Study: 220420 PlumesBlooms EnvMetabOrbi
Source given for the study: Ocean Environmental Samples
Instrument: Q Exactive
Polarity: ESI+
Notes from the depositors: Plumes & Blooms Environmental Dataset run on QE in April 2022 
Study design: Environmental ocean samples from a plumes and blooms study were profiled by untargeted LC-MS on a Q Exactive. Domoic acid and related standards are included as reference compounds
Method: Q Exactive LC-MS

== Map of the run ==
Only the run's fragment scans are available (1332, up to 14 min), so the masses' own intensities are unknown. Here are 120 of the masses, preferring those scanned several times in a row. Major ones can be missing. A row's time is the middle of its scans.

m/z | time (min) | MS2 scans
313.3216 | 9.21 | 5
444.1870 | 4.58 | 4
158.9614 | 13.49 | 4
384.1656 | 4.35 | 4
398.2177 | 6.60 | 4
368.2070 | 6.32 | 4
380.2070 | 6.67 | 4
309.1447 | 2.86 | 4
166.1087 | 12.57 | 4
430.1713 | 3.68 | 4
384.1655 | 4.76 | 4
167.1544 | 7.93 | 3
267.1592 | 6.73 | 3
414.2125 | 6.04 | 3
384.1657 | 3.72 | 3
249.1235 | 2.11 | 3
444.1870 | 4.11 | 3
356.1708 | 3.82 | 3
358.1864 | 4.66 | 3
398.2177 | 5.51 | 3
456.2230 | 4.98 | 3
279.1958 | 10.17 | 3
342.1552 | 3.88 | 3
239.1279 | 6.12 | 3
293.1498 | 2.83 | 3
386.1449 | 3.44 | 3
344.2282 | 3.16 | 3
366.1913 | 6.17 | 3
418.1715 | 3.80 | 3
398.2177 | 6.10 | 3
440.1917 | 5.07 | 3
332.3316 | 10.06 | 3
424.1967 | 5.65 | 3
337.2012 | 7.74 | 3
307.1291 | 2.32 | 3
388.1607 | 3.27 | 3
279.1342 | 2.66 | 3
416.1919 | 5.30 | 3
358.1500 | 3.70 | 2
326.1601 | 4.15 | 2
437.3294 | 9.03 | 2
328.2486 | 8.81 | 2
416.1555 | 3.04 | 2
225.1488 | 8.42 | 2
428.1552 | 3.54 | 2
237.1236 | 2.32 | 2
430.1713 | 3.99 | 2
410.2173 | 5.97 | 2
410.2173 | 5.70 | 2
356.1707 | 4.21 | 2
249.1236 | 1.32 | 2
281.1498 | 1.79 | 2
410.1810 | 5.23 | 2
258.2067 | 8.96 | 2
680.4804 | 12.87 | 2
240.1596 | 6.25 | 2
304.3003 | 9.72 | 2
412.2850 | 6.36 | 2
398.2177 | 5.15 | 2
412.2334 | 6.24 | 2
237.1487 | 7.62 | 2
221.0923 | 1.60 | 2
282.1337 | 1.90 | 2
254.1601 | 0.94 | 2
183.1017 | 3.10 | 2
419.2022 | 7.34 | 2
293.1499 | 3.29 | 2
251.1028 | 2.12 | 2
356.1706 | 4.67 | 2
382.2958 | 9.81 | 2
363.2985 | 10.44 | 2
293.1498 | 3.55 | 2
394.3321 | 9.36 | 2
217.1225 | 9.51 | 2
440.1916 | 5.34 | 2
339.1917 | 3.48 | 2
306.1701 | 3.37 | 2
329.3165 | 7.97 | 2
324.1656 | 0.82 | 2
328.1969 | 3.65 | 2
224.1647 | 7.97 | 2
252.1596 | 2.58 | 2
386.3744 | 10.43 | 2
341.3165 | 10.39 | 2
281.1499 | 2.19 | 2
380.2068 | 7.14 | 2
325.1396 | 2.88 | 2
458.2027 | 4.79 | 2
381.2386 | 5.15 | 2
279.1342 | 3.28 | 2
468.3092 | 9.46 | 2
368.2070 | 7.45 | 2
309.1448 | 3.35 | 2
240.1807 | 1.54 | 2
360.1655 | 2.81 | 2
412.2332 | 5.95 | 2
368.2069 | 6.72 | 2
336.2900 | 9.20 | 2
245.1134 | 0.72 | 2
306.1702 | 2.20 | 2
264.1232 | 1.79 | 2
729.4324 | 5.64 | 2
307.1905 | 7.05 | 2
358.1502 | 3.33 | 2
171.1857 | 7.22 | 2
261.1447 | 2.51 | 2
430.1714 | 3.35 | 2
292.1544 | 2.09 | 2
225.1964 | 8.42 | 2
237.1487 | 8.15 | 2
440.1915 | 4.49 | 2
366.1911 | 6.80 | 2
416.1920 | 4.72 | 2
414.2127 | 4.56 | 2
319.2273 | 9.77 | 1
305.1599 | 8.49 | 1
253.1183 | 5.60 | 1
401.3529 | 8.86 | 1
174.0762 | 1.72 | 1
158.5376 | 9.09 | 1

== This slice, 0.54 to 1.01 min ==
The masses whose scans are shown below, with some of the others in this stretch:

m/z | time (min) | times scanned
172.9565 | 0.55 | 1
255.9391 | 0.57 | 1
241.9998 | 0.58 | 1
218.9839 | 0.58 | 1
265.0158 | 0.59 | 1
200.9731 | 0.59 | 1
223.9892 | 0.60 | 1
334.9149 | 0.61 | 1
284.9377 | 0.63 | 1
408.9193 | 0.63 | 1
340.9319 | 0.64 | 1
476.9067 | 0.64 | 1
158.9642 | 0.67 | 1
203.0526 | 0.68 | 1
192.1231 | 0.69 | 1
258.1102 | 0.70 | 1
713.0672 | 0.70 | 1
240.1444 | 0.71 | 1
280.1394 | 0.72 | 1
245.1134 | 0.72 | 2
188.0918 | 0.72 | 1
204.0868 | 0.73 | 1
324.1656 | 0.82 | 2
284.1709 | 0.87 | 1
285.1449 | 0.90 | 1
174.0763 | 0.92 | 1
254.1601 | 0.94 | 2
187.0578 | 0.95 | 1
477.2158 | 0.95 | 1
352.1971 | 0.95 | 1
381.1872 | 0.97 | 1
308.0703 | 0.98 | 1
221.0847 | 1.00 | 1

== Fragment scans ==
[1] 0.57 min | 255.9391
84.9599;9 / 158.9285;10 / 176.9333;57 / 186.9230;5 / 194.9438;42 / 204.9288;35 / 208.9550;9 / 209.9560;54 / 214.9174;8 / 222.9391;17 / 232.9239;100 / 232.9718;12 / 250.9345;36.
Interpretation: Likely inorganic or metal-containing ion. Estimated probability 0.80.

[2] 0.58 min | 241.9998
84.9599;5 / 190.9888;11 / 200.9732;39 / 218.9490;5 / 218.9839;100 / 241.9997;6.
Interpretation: Likely inorganic or metal-containing ion. Estimated probability 0.80.

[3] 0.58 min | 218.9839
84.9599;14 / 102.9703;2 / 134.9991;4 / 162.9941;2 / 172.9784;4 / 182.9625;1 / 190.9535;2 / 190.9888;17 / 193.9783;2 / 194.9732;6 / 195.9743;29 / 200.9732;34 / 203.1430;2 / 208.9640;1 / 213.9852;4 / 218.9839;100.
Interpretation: Likely inorganic or metal-containing ion. Estimated probability 0.80.

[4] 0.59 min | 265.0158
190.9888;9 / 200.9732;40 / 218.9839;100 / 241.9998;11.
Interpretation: Likely metal adduct ion. Estimated probability 0.66.

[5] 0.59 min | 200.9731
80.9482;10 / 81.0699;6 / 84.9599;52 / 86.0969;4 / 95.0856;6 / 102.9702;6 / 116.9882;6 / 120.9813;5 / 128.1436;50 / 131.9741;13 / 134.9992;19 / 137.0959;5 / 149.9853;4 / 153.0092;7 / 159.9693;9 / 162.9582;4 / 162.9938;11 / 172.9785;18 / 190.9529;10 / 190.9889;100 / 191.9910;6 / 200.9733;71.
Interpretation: Likely calcium adduct ion: CaC8H3NO3+. Estimated probability 0.93.

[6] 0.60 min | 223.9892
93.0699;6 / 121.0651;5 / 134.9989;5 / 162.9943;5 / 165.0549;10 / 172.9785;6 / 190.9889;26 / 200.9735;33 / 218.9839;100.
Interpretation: Likely inorganic or metal-containing ion. Estimated probability 0.80.

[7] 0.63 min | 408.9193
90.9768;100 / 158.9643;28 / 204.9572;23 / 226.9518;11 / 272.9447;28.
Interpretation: Likely inorganic or metal-containing ion. Estimated probability 0.80.

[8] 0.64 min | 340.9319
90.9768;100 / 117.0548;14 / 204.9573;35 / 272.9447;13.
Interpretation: Likely inorganic or metal-containing ion. Estimated probability 0.80.

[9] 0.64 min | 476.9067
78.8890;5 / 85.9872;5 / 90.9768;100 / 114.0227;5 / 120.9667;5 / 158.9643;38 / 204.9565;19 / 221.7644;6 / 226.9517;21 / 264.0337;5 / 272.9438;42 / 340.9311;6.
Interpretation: Likely inorganic or metal-containing ion. Estimated probability 0.80.

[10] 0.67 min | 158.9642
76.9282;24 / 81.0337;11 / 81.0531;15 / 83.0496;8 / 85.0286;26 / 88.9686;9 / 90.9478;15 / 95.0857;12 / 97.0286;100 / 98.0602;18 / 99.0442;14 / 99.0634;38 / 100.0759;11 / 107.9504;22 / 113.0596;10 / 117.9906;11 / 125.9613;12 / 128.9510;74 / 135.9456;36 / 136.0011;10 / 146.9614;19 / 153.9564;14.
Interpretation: Likely salt cluster ion. This scan alone may not settle the call. Estimated probability 0.78.

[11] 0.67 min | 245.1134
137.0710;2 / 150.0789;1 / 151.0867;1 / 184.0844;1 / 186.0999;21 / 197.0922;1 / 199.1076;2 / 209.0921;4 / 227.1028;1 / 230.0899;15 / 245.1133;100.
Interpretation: [M+H]+ of C10H16N2O5, probably Palythine, COC1=C(NCC(=O)O)CC(O)(CO)CC1=N. Estimated probability 0.79. Likely class: Carboxylic acids and derivatives.
Possible structures for C10H16N2O5 [M+H]+ (probability):
  Palythine, COC1=C(NCC(=O)O)CC(O)(CO)CC1=N 0.79
  none of these 0.21
Peak formulas, by exact mass:
  137.0710 = C7H9N2O+ (loss of C3H8O4)
  151.0867 = C8H11N2O+ (loss of C2H6O4)
  197.0922 = C9H13N2O3+ (loss of CH4O2)
  199.1076 = C9H15N2O3+ (loss of CH2O2)
  209.0921 = C10H13N2O3+ (loss of 2 H2O)
  227.1028 = C10H15N2O4+ (loss of H2O)
  230.0899 = C9H14N2O5+•
  245.1133 = precursor

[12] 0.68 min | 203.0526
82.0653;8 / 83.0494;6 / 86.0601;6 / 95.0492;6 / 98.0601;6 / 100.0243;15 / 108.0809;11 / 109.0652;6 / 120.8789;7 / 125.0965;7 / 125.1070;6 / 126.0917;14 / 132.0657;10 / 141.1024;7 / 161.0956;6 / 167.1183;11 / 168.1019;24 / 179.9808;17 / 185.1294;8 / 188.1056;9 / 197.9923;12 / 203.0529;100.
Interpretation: Tentative composition C6H12NaO6+. This scan alone may not settle the call.

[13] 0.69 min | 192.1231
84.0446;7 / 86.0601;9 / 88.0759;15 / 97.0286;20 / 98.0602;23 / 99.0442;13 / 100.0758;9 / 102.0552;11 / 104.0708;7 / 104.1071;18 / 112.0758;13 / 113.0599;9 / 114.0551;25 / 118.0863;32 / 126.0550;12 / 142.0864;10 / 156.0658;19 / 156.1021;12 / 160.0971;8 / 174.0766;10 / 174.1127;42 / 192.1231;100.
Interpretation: C8H18NO4+; most likely C8H17NO4 as [M+H]+. No structure assigned. Estimated probability 0.89.
Peak formulas, by exact mass:
  84.0446 = C4H6NO+
  86.0601 = C4H8NO+ (loss of C4H10O3)
  88.0759 = C4H10NO+ (loss of C4H8O3)
  97.0286 = C5H5O2+
  98.0602 = C5H8NO+
  99.0442 = C5H7O2+
  100.0758 = C5H10NO+ (loss of C3H8O3)
  102.0552 = C4H8NO2+ (loss of C4H10O2)
  104.0708 = C4H10NO2+ (loss of C4H8O2)
  104.1071 = C5H14NO+ (loss of C3H4O3)
  112.0758 = C6H10NO+
  113.0599 = C6H9O2+
  114.0551 = C5H8NO2+
  118.0863 = C5H12NO2+ (loss of C3H6O2)
  126.0550 = C6H8NO2+
  142.0864 = C7H12NO2+
  156.1021 = C8H14NO2+ (loss of 2 H2O)
  160.0971 = C7H14NO3+ (loss of CH4O)
  174.1127 = C8H16NO3+ (loss of H2O)
  192.1231 = precursor

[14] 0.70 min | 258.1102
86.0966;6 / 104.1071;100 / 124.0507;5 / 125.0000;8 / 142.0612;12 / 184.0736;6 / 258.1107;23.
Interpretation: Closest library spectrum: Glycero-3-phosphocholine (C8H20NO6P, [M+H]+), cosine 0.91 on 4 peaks; too weak to name it. Formula candidates: C8H21NO6P+, score 0.43; C10H21KNO4+, score 0.12. By mass alone: 142.0612 C5H8N3O2+, 124.0507 C5H6N3O+, 104.1071 C5H14NO+, 86.0966 C5H12N+.

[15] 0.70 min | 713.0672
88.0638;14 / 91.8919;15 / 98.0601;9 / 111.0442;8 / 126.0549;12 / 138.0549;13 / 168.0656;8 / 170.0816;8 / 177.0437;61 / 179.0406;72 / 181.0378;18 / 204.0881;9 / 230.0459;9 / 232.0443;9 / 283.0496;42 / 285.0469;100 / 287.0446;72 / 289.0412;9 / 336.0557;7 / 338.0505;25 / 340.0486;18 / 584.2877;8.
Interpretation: By mass alone: 170.0816 C8H12NO3+, 168.0656 C8H10NO3+, 138.0549 C7H8NO2+, 126.0549 C6H8NO2+, 111.0442 C6H7O2+, 98.0601 C5H8NO+.

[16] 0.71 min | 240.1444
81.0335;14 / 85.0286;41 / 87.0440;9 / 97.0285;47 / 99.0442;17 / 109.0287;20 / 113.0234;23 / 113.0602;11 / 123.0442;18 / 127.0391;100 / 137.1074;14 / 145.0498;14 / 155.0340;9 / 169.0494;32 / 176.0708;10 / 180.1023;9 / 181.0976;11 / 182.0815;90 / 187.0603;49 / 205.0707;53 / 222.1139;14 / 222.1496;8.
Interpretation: Composition C9H22NO6+; not identified further. This scan alone may not settle the call. Estimated probability 0.94.
Peak formulas, by exact mass:
  81.0335 = C5H5O+
  85.0286 = C4H5O2+
  87.0440 = C4H7O2+
  97.0285 = C5H5O2+
  99.0442 = C5H7O2+
  109.0287 = C6H5O2+
  113.0234 = C5H5O3+
  113.0602 = C6H9O2+
  123.0442 = C7H7O2+
  127.0391 = C6H7O3+
  145.0498 = C6H9O4+

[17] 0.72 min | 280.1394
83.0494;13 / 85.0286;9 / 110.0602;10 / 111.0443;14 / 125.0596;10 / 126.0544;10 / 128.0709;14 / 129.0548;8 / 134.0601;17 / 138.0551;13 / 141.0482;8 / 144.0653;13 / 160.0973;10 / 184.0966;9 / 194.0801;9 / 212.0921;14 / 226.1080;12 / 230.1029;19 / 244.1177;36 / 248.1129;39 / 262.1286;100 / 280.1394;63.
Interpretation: C11H22NO7+; most likely C11H21NO7 as [M+H]+. No structure assigned. Estimated probability 0.86.
Peak formulas, by exact mass:
  83.0494 = C5H7O+ (loss of C6H15NO6)
  85.0286 = C4H5O2+ (loss of C7H17NO5)
  110.0602 = C6H8NO+
  111.0443 = C6H7O2+
  125.0596 = C7H9O2+
  126.0544 = C6H8NO2+
  128.0709 = C6H10NO2+ (loss of C5H12O5)
  129.0548 = C6H9O3+ (loss of C5H13NO4)
  134.0601 = C8H8NO+
  138.0551 = C7H8NO2+
  144.0653 = C6H10NO3+ (loss of C5H12O4)
  160.0973 = C7H14NO3+ (loss of C4H8O4)
  184.0966 = C9H14NO3+
  212.0921 = C10H14NO4+
  226.1080 = C11H16NO4+ (loss of 3 H2O)
  230.1029 = C10H16NO5+
  244.1177 = C11H18NO5+ (loss of 2 H2O)
  248.1129 = C10H18NO6+ (loss of CH4O)
  262.1286 = C11H20NO6+ (loss of H2O)
  280.1394 = precursor

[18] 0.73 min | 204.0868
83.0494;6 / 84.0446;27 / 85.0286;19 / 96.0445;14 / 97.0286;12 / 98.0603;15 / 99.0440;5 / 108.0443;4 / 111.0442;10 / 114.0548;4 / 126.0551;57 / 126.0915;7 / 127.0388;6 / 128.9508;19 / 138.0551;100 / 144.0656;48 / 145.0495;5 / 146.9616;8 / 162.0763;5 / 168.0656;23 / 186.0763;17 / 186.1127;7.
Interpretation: Composition C8H14NO5+; not identified further. Estimated probability 1.00.
Peak formulas, by exact mass:
  83.0494 = C5H7O+ (loss of C3H7NO4)
  84.0446 = C4H6NO+ (loss of C4H8O4)
  85.0286 = C4H5O2+ (loss of C4H9NO3)
  96.0445 = C5H6NO+ (loss of C3H8O4)
  97.0286 = C5H5O2+ (loss of C3H9NO3)
  98.0603 = C5H8NO+ (loss of C3H6O4)
  99.0440 = C5H7O2+ (loss of C3H7NO3)
  108.0443 = C6H6NO+
  111.0442 = C6H7O2+ (loss of C2H7NO3)
  114.0548 = C5H8NO2+ (loss of C3H6O3)
  126.0551 = C6H8NO2+ (loss of C2H6O3)
  126.0915 = C7H12NO+ (loss of CH2O4)
  127.0388 = C6H7O3+ (loss of C2H7NO2)
  138.0551 = C7H8NO2+
  144.0656 = C6H10NO3+ (loss of C2H4O2)
  145.0495 = C6H9O4+ (loss of C2H5NO)
  162.0763 = C6H12NO4+ (loss of C2H2O)
  168.0656 = C8H10NO3+ (loss of 2 H2O)
  186.0763 = C8H12NO4+ (loss of H2O)

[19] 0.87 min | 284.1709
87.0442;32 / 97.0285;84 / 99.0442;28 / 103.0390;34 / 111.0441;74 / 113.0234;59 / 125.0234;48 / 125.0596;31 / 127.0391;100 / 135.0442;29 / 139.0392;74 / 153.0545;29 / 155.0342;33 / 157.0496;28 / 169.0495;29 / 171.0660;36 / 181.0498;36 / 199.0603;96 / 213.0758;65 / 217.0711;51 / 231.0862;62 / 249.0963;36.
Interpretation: C11H26NO7+; most likely C11H22O7 as [M+NH4]+. No structure assigned. This scan alone may not settle the call. Estimated probability 0.82.
Possible structures for C11H22O7 [M+NH4]+ (probability):
  O=COCCOCCOCCOCCOCCO (in silico) 0.17
  none of these 0.83
Peak formulas, by exact mass:
  87.0442 = C4H7O2+
  97.0285 = C5H5O2+
  99.0442 = C5H7O2+
  103.0390 = C4H7O3+
  111.0441 = C6H7O2+
  113.0234 = C5H5O3+
  125.0234 = C6H5O3+
  125.0596 = C7H9O2+
  127.0391 = C6H7O3+
  135.0442 = C8H7O2+
  139.0392 = C7H7O3+
  153.0545 = C8H9O3+
  155.0342 = C7H7O4+
  171.0660 = C8H11O4+

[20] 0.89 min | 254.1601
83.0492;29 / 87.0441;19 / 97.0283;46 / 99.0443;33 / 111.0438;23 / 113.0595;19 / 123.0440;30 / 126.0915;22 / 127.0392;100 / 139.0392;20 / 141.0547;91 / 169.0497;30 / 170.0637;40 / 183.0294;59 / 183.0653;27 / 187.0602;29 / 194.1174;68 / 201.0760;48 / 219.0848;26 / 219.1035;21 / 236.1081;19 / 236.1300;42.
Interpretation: Unassigned.

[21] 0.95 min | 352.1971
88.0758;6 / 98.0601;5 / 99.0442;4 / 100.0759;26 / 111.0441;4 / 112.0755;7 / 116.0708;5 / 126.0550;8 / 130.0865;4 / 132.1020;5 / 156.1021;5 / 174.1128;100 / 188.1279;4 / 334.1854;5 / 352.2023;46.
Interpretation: Composition C15H30NO8+; not identified further. Estimated probability 1.00. Likely class: Organooxygen compounds.
Peak formulas, by exact mass:
  88.0758 = C4H10NO+
  98.0601 = C5H8NO+
  99.0442 = C5H7O2+
  100.0759 = C5H10NO+
  111.0441 = C6H7O2+
  112.0755 = C6H10NO+
  116.0708 = C5H10NO2+
  126.0550 = C6H8NO2+
  130.0865 = C6H12NO2+
  132.1020 = C6H14NO2+
  156.1021 = C8H14NO2+ (loss of C7H16O6)
  174.1128 = C8H16NO3+ (loss of C7H14O5)
  188.1279 = C9H18NO3+ (loss of C6H12O5)

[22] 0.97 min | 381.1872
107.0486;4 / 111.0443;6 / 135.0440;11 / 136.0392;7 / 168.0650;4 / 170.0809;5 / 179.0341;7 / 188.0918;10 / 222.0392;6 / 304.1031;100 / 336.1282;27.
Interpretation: By mass alone: 136.0392 C7H6NO2+, 111.0443 C6H7O2+.

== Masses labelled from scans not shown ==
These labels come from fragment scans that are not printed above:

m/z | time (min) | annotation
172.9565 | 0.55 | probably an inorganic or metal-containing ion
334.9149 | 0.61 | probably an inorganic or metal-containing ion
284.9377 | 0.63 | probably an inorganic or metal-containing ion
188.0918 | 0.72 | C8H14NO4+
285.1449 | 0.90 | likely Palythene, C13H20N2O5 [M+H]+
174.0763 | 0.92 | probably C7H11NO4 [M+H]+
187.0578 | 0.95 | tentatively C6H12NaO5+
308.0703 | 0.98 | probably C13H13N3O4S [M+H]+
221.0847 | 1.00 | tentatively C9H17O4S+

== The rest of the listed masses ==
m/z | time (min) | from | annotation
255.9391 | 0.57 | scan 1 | probably an inorganic or metal-containing ion
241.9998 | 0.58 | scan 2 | probably an inorganic or metal-containing ion
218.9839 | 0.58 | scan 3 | probably an inorganic or metal-containing ion
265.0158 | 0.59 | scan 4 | probably a metal adduct ion
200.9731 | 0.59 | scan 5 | probably a calcium adduct ion
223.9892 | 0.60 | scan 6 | probably an inorganic or metal-containing ion
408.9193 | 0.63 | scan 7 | probably an inorganic or metal-containing ion
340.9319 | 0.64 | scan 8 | probably an inorganic or metal-containing ion
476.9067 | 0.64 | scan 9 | probably an inorganic or metal-containing ion
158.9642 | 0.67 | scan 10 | probably a salt cluster ion
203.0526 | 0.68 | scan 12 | tentatively C6H12NaO6+
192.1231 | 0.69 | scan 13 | probably C8H17NO4 [M+H]+
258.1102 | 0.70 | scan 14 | unlabelled
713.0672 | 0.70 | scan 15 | unlabelled
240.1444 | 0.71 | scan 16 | probably C9H22NO6+
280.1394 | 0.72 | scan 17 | probably C11H21NO7 [M+H]+
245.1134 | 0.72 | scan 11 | likely Palythine, C10H16N2O5 [M+H]+
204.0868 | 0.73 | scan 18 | C8H14NO5+
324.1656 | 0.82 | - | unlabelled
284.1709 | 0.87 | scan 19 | probably C11H22O7 [M+NH4]+
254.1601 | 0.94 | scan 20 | unlabelled
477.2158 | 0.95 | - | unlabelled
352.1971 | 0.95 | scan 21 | C15H30NO8+
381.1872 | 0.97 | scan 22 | unlabelled